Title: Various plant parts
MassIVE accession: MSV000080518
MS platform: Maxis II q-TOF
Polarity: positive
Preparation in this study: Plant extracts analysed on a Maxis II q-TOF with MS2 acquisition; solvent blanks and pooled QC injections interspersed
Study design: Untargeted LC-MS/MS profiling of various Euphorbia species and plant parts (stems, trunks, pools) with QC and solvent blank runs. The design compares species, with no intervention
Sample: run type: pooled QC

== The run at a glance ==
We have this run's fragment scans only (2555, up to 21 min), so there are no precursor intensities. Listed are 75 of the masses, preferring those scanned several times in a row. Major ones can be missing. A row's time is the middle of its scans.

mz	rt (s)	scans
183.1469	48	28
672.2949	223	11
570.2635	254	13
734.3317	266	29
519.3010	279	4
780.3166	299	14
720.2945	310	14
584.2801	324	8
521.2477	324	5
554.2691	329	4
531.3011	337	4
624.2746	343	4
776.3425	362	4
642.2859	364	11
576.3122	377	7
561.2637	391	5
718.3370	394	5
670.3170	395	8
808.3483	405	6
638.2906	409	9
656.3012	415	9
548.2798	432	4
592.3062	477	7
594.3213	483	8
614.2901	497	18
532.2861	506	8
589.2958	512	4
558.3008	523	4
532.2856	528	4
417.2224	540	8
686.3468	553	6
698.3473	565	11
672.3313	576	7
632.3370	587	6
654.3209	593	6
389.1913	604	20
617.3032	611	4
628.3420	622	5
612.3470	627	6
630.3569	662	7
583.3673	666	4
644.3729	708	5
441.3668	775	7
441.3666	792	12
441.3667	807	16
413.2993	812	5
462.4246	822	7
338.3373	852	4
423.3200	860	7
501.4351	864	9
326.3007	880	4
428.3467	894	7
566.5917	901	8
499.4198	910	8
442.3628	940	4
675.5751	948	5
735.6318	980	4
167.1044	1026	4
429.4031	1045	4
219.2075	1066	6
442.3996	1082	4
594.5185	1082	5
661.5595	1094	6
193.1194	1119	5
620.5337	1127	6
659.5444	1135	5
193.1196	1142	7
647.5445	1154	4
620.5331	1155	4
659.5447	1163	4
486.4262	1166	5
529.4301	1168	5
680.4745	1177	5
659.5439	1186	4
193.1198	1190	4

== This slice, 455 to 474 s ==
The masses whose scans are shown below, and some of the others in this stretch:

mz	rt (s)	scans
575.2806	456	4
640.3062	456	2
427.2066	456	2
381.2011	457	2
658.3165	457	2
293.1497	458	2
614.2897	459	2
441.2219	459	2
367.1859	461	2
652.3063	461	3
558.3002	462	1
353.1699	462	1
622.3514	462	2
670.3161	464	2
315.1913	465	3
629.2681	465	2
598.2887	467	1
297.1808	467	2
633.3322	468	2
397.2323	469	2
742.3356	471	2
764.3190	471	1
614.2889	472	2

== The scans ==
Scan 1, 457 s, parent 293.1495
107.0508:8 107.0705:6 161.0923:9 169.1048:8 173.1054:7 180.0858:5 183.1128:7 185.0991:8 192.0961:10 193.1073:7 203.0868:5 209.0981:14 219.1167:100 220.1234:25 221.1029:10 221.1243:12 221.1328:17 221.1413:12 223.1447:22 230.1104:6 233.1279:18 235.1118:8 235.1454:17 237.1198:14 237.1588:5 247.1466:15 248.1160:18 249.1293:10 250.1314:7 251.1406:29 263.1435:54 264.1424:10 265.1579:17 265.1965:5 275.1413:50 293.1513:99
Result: Losses from the precursor: C2H2O to 251.1406, C2H4O2 to 233.1279. No confident formula. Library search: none.

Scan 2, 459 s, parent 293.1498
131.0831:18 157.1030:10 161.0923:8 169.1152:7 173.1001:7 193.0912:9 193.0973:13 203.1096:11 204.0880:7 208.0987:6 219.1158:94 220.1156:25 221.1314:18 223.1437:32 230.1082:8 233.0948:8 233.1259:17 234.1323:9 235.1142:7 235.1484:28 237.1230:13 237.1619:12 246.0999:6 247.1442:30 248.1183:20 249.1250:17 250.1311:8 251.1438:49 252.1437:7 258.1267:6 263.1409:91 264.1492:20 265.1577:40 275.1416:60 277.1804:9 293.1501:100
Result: Ion formula probably C20H21O2+. This scan alone may not settle the call.
Peaks: 219.1158 C17H15+ loss of C3H6O2; 221.1314 C17H17+ loss of C3H4O2; 233.0948 C17H13O+ loss of C3H8O; 235.1484 C18H19+ loss of C2H2O2; 237.1619 C18H21+ loss of C2O2; 249.1250 C18H17O+ loss of C2H4O; 251.1438 C18H19O+ loss of C2H2O; 263.1409 C19H19O+ loss of CH2O; 265.1577 C19H21O+ loss of CO; 275.1416 C20H19O+ loss of H2O; 293.1501 C20H21O2+ precursor

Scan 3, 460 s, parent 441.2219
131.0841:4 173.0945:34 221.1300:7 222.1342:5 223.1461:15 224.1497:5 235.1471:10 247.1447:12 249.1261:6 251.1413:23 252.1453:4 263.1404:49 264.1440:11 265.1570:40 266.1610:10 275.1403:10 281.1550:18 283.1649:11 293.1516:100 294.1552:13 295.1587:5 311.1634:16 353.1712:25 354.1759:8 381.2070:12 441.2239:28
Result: Ion formula C26H33O6+; adduct and structure open.
Peaks: 131.0841 C10H11+; 173.0945 C12H13O+; 221.1300 C17H17+; 223.1461 C17H19+; 235.1471 C18H19+; 247.1447 C19H19+ loss of C7H14O6; 249.1261 C18H17O+ loss of C8H16O5; 251.1413 C18H19O+ loss of C8H14O5; 263.1404 C19H19O+ loss of C7H14O5; 265.1570 C19H21O+ loss of C7H12O5; 275.1403 C20H19O+ loss of C6H14O5; 281.1550 C19H21O2+ loss of C7H12O4; 293.1516 C20H21O2+ loss of C6H12O4; 311.1634 C20H23O3+ loss of C6H10O3; 353.1712 C22H25O4+ loss of C4H8O2; 381.2070 C24H29O4+ loss of C2H4O2; 441.2239 C26H33O6+ precursor

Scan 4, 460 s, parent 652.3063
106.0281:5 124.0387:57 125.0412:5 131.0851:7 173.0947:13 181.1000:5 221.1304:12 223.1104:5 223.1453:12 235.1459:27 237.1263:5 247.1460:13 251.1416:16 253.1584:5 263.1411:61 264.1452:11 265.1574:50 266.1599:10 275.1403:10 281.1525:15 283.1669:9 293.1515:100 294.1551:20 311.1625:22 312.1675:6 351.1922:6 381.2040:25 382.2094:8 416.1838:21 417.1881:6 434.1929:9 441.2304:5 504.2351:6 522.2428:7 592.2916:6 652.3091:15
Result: Tentatively C=C(C)C1C=CC(OC(=O)c2cccnc2)C23COC(C)(C(=O)C4(OC(C)=O)CC(C)C(OC(=O)CCC)C4C2OC(=O)CCC)C13 or a related isomer (C36H45NO10, [M+H]+). Class: Carboxylic acids and derivatives.
Possible structures for C36H45NO10 [M+H]+ (probability): C=C(C)C1C=CC(OC(=O)c2cccnc2)C23COC(C)(C(=O)C4(OC(C)=O)CC(C)C(OC(=O)CCC)C4C2OC(=O)CCC)C13 0.14; something else 0.86
Peaks: 106.0281 C6H4NO+; 124.0387 C6H6NO2+; 131.0851 C10H11+; 173.0947 C12H13O+; 181.1000 C14H13+; 221.1304 C17H17+; 223.1104 C16H15O+; 223.1453 C17H19+; 235.1459 C18H19+; 237.1263 C17H17O+; 247.1460 C19H19+; 251.1416 C18H19O+; 253.1584 C18H21O+; 263.1411 C19H19O+; 265.1574 C19H21O+; 275.1403 C20H19O+; 281.1525 C19H21O2+; 283.1669 C19H23O2+; 293.1515 C20H21O2+; 311.1625 C20H23O3+; 351.1922 C23H27O3+; 381.2040 C24H29O4+; 416.1838 C26H26NO4+; 434.1929 C26H28NO5+; 504.2351 C30H34NO6+ loss of C6H12O4; 522.2428 C30H36NO7+ loss of C6H10O3; 592.2916 C34H42NO8+ loss of C2H4O2; 652.3091 C36H46NO10+ precursor

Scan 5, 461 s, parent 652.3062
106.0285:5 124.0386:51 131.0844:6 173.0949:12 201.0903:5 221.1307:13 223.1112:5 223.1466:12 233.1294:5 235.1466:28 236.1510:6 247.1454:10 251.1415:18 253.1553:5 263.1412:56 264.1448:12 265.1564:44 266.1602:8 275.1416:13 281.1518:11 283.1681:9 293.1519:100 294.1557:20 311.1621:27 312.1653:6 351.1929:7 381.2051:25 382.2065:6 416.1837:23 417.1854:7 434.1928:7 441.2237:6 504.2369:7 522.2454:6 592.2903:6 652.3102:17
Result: Tentatively C=C(C)C1C=CC(OC(=O)c2cccnc2)C23COC(C)(C(=O)C4(OC(C)=O)CC(C)C(OC(=O)CCC)C4C2OC(=O)CCC)C13 or a related isomer (C36H45NO10, [M+H]+). Class: Carboxylic acids and derivatives.
Possible structures for C36H45NO10 [M+H]+ (probability): C=C(C)C1C=CC(OC(=O)c2cccnc2)C23COC(C)(C(=O)C4(OC(C)=O)CC(C)C(OC(=O)CCC)C4C2OC(=O)CCC)C13 0.14; something else 0.86
Peaks: 106.0285 C6H4NO+; 124.0386 C6H6NO2+; 131.0844 C10H11+; 173.0949 C12H13O+; 201.0903 C13H13O2+; 221.1307 C17H17+; 223.1112 C16H15O+; 223.1466 C17H19+; 233.1294 C18H17+; 235.1466 C18H19+; 247.1454 C19H19+; 251.1415 C18H19O+; 253.1553 C18H21O+; 263.1412 C19H19O+; 265.1564 C19H21O+; 275.1416 C20H19O+; 281.1518 C19H21O2+; 283.1681 C19H23O2+; 293.1519 C20H21O2+; 311.1621 C20H23O3+; 351.1929 C23H27O3+; 381.2051 C24H29O4+; 416.1837 C26H26NO4+; 434.1928 C26H28NO5+; 504.2369 C30H34NO6+ loss of C6H12O4; 522.2454 C30H36NO7+ loss of C6H10O3; 592.2903 C34H42NO8+ loss of C2H4O2; 652.3102 C36H46NO10+ precursor

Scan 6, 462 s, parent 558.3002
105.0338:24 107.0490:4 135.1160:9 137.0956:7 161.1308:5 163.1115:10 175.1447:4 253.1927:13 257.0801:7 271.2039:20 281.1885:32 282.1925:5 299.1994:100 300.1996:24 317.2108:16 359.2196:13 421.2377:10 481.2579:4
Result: Likely formula C31H40O8 ([M+NH4]+, ion C31H44NO8+).
Peaks: 105.0338 C7H5O+; 107.0490 C7H7O+; 135.1160 C10H15+; 137.0956 C9H13O+; 161.1308 C12H17+; 163.1115 C11H15O+; 253.1927 C19H25+; 257.0801 C15H13O4+; 271.2039 C19H27O+; 281.1885 C20H25O+; 299.1994 C20H27O2+; 317.2108 C20H29O3+; 359.2196 C22H31O4+ loss of C9H13NO4; 421.2377 C27H33O4+ loss of C4H11NO4; 481.2579 C29H37O6+ loss of C2H7NO2

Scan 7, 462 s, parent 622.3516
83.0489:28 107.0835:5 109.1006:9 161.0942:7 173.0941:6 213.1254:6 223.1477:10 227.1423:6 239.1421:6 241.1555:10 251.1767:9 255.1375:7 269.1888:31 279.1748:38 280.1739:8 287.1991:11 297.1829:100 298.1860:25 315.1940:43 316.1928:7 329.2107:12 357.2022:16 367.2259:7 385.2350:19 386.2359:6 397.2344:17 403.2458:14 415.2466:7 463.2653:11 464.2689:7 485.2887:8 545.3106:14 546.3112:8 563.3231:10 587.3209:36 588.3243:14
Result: Likely formula C33H48O10 ([M+NH4]+, ion C33H52NO10+). This scan alone may not settle the call.
Peaks: 83.0489 C5H7O+; 107.0835 C8H11+; 109.1006 C8H13+; 161.0942 C11H13O+; 173.0941 C12H13O+; 213.1254 C15H17O+; 223.1477 C17H19+; 227.1423 C16H19O+; 239.1421 C17H19O+; 241.1555 C17H21O+; 251.1767 C19H23+; 255.1375 C17H19O2+; 269.1888 C19H25O+; 279.1748 C20H23O+; 280.1739 C12H26NO6+; 287.1991 C19H27O2+; 297.1829 C20H25O2+; 315.1940 C20H27O3+; 316.1928 C19H26NO3+; 329.2107 C21H29O3+; 357.2022 C22H29O4+; 367.2259 C24H31O3+; 385.2350 C24H33O4+; 397.2344 C25H33O4+; 403.2458 C24H35O5+; 415.2466 C25H35O5+; 463.2653 C26H39O7+ loss of C7H13NO3; 464.2689 C25H38NO7+ loss of C8H14O3; 485.2887 C29H41O6+ loss of C4H11NO4; 545.3106 C31H45O8+ loss of C2H7NO2; 546.3112 C30H44NO8+ loss of C3H8O2; 563.3231 C31H47O9+ loss of C2H5NO; 587.3209 C33H47O9+ loss of H2O + NH3

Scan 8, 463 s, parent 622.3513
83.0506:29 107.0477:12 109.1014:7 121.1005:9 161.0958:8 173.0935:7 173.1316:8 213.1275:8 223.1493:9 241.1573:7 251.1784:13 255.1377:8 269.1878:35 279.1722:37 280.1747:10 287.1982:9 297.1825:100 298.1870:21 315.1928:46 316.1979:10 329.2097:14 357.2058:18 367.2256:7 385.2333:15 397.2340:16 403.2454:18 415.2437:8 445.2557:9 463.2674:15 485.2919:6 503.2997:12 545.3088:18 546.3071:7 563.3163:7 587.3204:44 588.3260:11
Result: Likely formula C33H48O10 ([M+NH4]+, ion C33H52NO10+).
Peaks: 83.0506 C5H7O+; 107.0477 C7H7O+; 109.1014 C8H13+; 121.1005 C9H13+; 161.0958 C11H13O+; 173.1316 C13H17+; 213.1275 C15H17O+; 223.1493 C17H19+; 241.1573 C17H21O+; 251.1784 C19H23+; 255.1377 C17H19O2+; 269.1878 C19H25O+; 279.1722 C20H23O+; 287.1982 C19H27O2+; 297.1825 C20H25O2+; 315.1928 C20H27O3+; 329.2097 C21H29O3+; 357.2058 C22H29O4+; 367.2256 C24H31O3+; 385.2333 C24H33O4+; 397.2340 C25H33O4+; 403.2454 C24H35O5+; 415.2437 C25H35O5+; 445.2557 C26H37O6+ loss of C7H15NO4; 463.2674 C26H39O7+ loss of C7H13NO3; 485.2919 C29H41O6+ loss of C4H11NO4; 503.2997 C29H43O7+ loss of C4H9NO3; 545.3088 C31H45O8+ loss of C2H7NO2; 546.3071 C30H44NO8+ loss of C3H8O2; 563.3163 C31H47O9+ loss of C2H5NO; 587.3204 C33H47O9+ loss of H2O + NH3

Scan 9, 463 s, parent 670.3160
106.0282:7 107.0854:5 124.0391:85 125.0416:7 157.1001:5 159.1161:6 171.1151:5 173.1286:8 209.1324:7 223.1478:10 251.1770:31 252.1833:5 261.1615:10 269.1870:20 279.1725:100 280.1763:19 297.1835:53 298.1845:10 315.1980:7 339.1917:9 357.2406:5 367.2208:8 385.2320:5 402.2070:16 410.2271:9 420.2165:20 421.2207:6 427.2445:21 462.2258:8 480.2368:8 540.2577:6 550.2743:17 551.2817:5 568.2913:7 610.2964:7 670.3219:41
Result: Likely formula C36H47NO11 ([M+H]+, ion C36H48NO11+).
Peaks: 106.0282 C6H4NO+; 107.0854 C8H11+; 124.0391 C6H6NO2+; 157.1001 C12H13+; 159.1161 C12H15+; 171.1151 C13H15+; 209.1324 C16H17+; 223.1478 C17H19+; 251.1770 C19H23+; 261.1615 C20H21+; 269.1870 C19H25O+; 279.1725 C20H23O+; 297.1835 C20H25O2+; 339.1917 C22H27O3+; 357.2406 C23H33O3+; 420.2165 C26H30NO4+; 462.2258 C28H32NO5+; 480.2368 C28H34NO6+ loss of C8H14O5; 540.2577 C30H38NO8+ loss of C6H10O3; 550.2743 C32H40NO7+ loss of C4H8O4; 551.2817 C29H43O10+ loss of C7H5NO; 568.2913 C32H42NO8+ loss of C4H6O3; 610.2964 C34H44NO9+ loss of C2H4O2; 670.3219 C36H48NO11+ precursor

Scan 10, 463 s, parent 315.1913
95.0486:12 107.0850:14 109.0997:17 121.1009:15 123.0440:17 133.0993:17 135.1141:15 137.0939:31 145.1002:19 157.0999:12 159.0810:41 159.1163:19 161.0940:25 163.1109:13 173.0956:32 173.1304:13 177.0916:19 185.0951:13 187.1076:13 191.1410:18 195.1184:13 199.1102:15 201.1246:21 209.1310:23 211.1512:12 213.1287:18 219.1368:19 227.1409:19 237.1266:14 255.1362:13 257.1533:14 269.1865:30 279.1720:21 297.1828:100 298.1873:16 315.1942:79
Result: Ion formula probably C20H27O3+. This scan alone may not settle the call.
Peaks: 95.0486 C6H7O+; 107.0850 C8H11+; 109.0997 C8H13+; 121.1009 C9H13+ loss of C11H14O3; 123.0440 C7H7O2+ loss of C13H20O; 133.0993 C10H13+ loss of C10H14O3; 145.1002 C11H13+ loss of C9H14O3; 157.0999 C12H13+ loss of C8H14O3; 159.0810 C11H11O+ loss of C9H16O2; 159.1163 C12H15+ loss of C8H12O3; 161.0940 C11H13O+ loss of C9H14O2; 163.1109 C11H15O+ loss of C9H12O2; 173.0956 C12H13O+ loss of C8H14O2; 173.1304 C13H17+ loss of C7H10O3; 177.0916 C11H13O2+ loss of C9H14O; 185.0951 C13H13O+ loss of C7H14O2; 191.1410 C13H19O+ loss of C7H8O2; 195.1184 C15H15+ loss of C5H12O3; 199.1102 C14H15O+ loss of C6H12O2; 201.1246 C14H17O+ loss of C6H10O2; 209.1310 C16H17+ loss of C4H10O3; 213.1287 C15H17O+ loss of C5H10O2; 219.1368 C14H19O2+ loss of C6H8O; 227.1409 C16H19O+ loss of C4H8O2; 237.1266 C17H17O+; 255.1362 C17H19O2+ loss of C3H8O; 257.1533 C17H21O2+ loss of C3H6O; 269.1865 C19H25O+ loss of CH2O2; 279.1720 C20H23O+ loss of 2 H2O; 297.1828 C20H25O2+ loss of H2O; 315.1942 C20H27O3+ precursor

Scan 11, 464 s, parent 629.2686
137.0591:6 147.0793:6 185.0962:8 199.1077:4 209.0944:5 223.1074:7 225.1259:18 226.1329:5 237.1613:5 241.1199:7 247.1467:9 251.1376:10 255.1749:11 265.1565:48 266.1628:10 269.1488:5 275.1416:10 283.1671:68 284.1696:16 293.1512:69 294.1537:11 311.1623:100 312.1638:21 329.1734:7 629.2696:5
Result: Tentatively Resiniferatoxin, C=C(C)C12CC(C)C34OC(Cc5ccccc5)(OC1C3C=C(COC(=O)Cc1ccc(O)c(OC)c1)CC1(O)C(=O)C(C)=CC14)O2 or a related isomer (C37H40O9, [M+H]+). Class: Prenol lipids.
Possible structures (probability): Resiniferatoxin, C=C(C)C12CC(C)C34OC(Cc5ccccc5)(OC1C3C=C(COC(=O)Cc1ccc(O)c(OC)c1)CC1(O)C(=O)C(C)=CC14)O2 as [M+H]+ 0.16; C=C(C)C1(O)CC(C)C2(O)C(C=C(COC(=O)Cc3ccc(O)c(OC)c3)CC3(O)C(=O)C(C)=CC32)C1OC(=O)Cc1ccccc1 as [M+H-H2O]+ 0.10; Proresiniferatoxin, C=C(C)C1(O)CC(C)C2(O)C(C=C(COC(=O)Cc3cc(O)cc(OC)c3)CC3(O)C(=O)C(C)=CC32)C1OC(=O)Cc1ccccc1 as [M+H-H2O]+ 0.04; C=C(C)C1C(OC(=O)Cc2ccccc2)=CC(C)C2(O)C1C=C(COC(=O)Cc1ccc(O)c(OC)c1)CC1(O)C(=O)C(C)=CC12 as [M+H]+ 0.03; something else 0.67
Peaks: 137.0591 C8H9O2+; 147.0793 C10H11O+; 185.0962 C13H13O+; 209.0944 C15H13O+; 225.1259 C16H17O+; 237.1613 C18H21+; 241.1199 C16H17O2+; 247.1467 C19H19+; 255.1749 C18H23O+; 265.1565 C19H21O+; 275.1416 C20H19O+; 283.1671 C19H23O2+; 293.1512 C20H21O2+; 311.1623 C20H23O3+; 329.1734 C20H25O4+; 629.2696 C37H41O9+ precursor

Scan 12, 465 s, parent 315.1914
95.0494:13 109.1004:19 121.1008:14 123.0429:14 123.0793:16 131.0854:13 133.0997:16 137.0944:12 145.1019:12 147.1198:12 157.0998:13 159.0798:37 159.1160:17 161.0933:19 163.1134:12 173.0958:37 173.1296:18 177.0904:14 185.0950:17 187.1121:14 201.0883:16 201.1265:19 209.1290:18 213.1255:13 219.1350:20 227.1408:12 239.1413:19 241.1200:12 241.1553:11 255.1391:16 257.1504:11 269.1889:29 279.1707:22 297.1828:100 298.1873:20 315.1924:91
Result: Ion formula probably C20H27O3+. This scan alone may not settle the call.
Peaks: 95.0494 C6H7O+; 109.1004 C8H13+; 121.1008 C9H13+ loss of C11H14O3; 123.0429 C7H7O2+ loss of C13H20O; 123.0793 C8H11O+ loss of C12H16O2; 131.0854 C10H11+ loss of C10H16O3; 133.0997 C10H13+ loss of C10H14O3; 137.0944 C9H13O+ loss of C11H14O2; 145.1019 C11H13+ loss of C9H14O3; 157.0998 C12H13+ loss of C8H14O3; 159.0798 C11H11O+ loss of C9H16O2; 159.1160 C12H15+ loss of C8H12O3; 173.0958 C12H13O+ loss of C8H14O2; 177.0904 C11H13O2+ loss of C9H14O; 185.0950 C13H13O+ loss of C7H14O2; 187.1121 C13H15O+ loss of C7H12O2; 201.0883 C13H13O2+ loss of C7H14O; 201.1265 C14H17O+ loss of C6H10O2; 213.1255 C15H17O+ loss of C5H10O2; 219.1350 C14H19O2+ loss of C6H8O; 227.1408 C16H19O+ loss of C4H8O2; 239.1413 C17H19O+ loss of C3H8O2; 241.1200 C16H17O2+ loss of C4H10O; 255.1391 C17H19O2+ loss of C3H8O; 257.1504 C17H21O2+ loss of C3H6O; 269.1889 C19H25O+ loss of CH2O2; 279.1707 C20H23O+ loss of 2 H2O; 297.1828 C20H25O2+ loss of H2O; 315.1924 C20H27O3+ precursor

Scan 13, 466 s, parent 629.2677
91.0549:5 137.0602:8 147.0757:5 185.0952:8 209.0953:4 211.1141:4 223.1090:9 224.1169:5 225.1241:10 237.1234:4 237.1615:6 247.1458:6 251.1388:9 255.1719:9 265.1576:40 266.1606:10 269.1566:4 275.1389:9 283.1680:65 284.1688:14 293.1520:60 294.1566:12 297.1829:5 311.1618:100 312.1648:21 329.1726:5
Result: Tentatively Resiniferatoxin, C=C(C)C12CC(C)C34OC(Cc5ccccc5)(OC1C3C=C(COC(=O)Cc1ccc(O)c(OC)c1)CC1(O)C(=O)C(C)=CC14)O2 or a related isomer (C37H40O9, [M+H]+). Class: Prenol lipids.
Possible structures (probability): Resiniferatoxin, C=C(C)C12CC(C)C34OC(Cc5ccccc5)(OC1C3C=C(COC(=O)Cc1ccc(O)c(OC)c1)CC1(O)C(=O)C(C)=CC14)O2 as [M+H]+ 0.16; C=C(C)C1(O)CC(C)C2(O)C(C=C(COC(=O)Cc3ccc(O)c(OC)c3)CC3(O)C(=O)C(C)=CC32)C1OC(=O)Cc1ccccc1 as [M+H-H2O]+ 0.10; Proresiniferatoxin, C=C(C)C1(O)CC(C)C2(O)C(C=C(COC(=O)Cc3cc(O)cc(OC)c3)CC3(O)C(=O)C(C)=CC32)C1OC(=O)Cc1ccccc1 as [M+H-H2O]+ 0.04; C=C(C)C1C(OC(=O)Cc2ccccc2)=CC(C)C2(O)C1C=C(COC(=O)Cc1ccc(O)c(OC)c1)CC1(O)C(=O)C(C)=CC12 as [M+H]+ 0.03; something else 0.67
Peaks: 91.0549 C7H7+; 137.0602 C8H9O2+; 185.0952 C13H13O+; 209.0953 C15H13O+; 223.1090 C16H15O+; 237.1615 C18H21+; 247.1458 C19H19+; 255.1719 C18H23O+; 265.1576 C19H21O+; 269.1566 C11H25O7+; 283.1680 C19H23O2+; 293.1520 C20H21O2+; 297.1829 C20H25O2+; 311.1618 C20H23O3+; 329.1726 C20H25O4+

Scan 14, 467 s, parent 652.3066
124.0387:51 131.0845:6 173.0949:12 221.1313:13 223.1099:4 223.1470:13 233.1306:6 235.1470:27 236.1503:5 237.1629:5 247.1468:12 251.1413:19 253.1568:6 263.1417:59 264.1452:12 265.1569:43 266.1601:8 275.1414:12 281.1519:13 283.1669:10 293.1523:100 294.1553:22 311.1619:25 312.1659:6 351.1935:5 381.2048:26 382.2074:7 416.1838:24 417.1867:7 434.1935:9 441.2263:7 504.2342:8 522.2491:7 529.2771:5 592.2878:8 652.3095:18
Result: Tentatively C=C(C)C1C=CC(OC(=O)c2cccnc2)C23COC(C)(C(=O)C4(OC(C)=O)CC(C)C(OC(=O)CCC)C4C2OC(=O)CCC)C13 or a related isomer (C36H45NO10, [M+H]+). Class: Carboxylic acids and derivatives.
Possible structures for C36H45NO10 [M+H]+ (probability): C=C(C)C1C=CC(OC(=O)c2cccnc2)C23COC(C)(C(=O)C4(OC(C)=O)CC(C)C(OC(=O)CCC)C4C2OC(=O)CCC)C13 0.14; something else 0.86
Peaks: 124.0387 C6H6NO2+; 131.0845 C10H11+; 173.0949 C12H13O+; 221.1313 C17H17+; 223.1099 C16H15O+; 223.1470 C17H19+; 233.1306 C18H17+; 235.1470 C18H19+; 237.1629 C18H21+; 247.1468 C19H19+; 251.1413 C18H19O+; 253.1568 C18H21O+; 263.1417 C19H19O+; 265.1569 C19H21O+; 275.1414 C20H19O+; 281.1519 C19H21O2+; 283.1669 C19H23O2+; 293.1523 C20H21O2+; 311.1619 C20H23O3+; 351.1935 C23H27O3+; 381.2048 C24H29O4+; 416.1838 C26H26NO4+; 434.1935 C26H28NO5+; 441.2263 C26H33O6+; 504.2342 C30H34NO6+ loss of C6H12O4; 522.2491 C30H36NO7+ loss of C6H10O3; 529.2771 C30H41O8+ loss of C6H5NO2; 592.2878 C34H42NO8+ loss of C2H4O2; 652.3095 C36H46NO10+ precursor

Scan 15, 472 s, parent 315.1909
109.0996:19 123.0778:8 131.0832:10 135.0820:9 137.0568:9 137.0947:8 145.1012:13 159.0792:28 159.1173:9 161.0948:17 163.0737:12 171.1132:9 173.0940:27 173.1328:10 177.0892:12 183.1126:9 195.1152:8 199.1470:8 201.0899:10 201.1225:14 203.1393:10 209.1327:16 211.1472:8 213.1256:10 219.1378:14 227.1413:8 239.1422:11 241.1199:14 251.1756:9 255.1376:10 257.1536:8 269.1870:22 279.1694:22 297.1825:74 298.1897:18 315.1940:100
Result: Losses from the precursor: H2O to 297.1825, 2 H2O to 279.1694, CH2O2 to 269.1870, CH2O2 + H2O to 251.1756. Ranked ion formulas (unconfirmed): C15H27N2O5+, score 0.88. The first would be C15H26N2O5 as [M+H]+. Under C15H27N2O5+: assigned ions: 297.1825 C15H25N2O4+, 279.1694 C15H23N2O3+, 269.1870 C14H25N2O3+, 251.1756 C14H23N2O2+, 241.1199 C11H17N2O4+, 227.1413 C11H19N2O3+, 219.1378 C14H19O2+, 203.1393 C9H19N2O3+, 201.1225 C9H17N2O3+, 201.0899 C13H13O2+, 183.1126 C9H15N2O2+, 173.1328 C13H17+, 173.0940 C12H13O+, 171.1132 C8H15N2O2+, 163.0737 C10H11O2+, 161.0948 C11H13O+, 159.1173 C12H15+, 159.0792 C11H11O+, 145.1012 C11H13+, 137.0947 C9H13O+, 137.0568 C3H9N2O4+, 135.0820 C9H11O+, 123.0778 C3H11N2O3+, 109.0996 C8H13+. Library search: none.

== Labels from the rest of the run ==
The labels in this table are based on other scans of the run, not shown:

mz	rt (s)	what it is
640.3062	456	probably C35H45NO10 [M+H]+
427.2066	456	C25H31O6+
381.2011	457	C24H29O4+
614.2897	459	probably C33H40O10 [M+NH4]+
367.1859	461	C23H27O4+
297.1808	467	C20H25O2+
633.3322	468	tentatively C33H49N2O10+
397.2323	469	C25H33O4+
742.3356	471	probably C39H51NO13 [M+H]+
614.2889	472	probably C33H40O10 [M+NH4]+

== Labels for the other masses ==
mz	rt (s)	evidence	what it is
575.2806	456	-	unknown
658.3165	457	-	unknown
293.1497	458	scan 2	tentatively C20H21O2+
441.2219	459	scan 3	C26H33O6+
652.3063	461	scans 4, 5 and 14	tentatively C=C(C)C1C=CC(OC(=O)c2cccnc2)C23COC(C)(C(=O)C4(OC(C)=O)CC(C)C(OC(=O)CCC)C4C2OC(=O)CCC)C13 or an isomer, C36H45NO10 [M+H]+
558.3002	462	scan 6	probably C31H40O8 [M+NH4]+
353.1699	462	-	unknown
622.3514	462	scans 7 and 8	probably C33H48O10 [M+NH4]+
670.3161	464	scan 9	probably C36H47NO11 [M+H]+
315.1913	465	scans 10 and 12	tentatively C20H27O3+
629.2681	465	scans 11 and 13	tentatively Resiniferatoxin or an isomer, C37H40O9 [M+H]+
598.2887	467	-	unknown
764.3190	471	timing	probably [M+Na]+ of the molecule that gives 742.3356 (C39H51NO13)

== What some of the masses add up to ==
- At 471 s, 2 masses probably come from one molecule, C39H51NO13: 742.3356 [M+H]+ and 764.3190 [M+Na]+.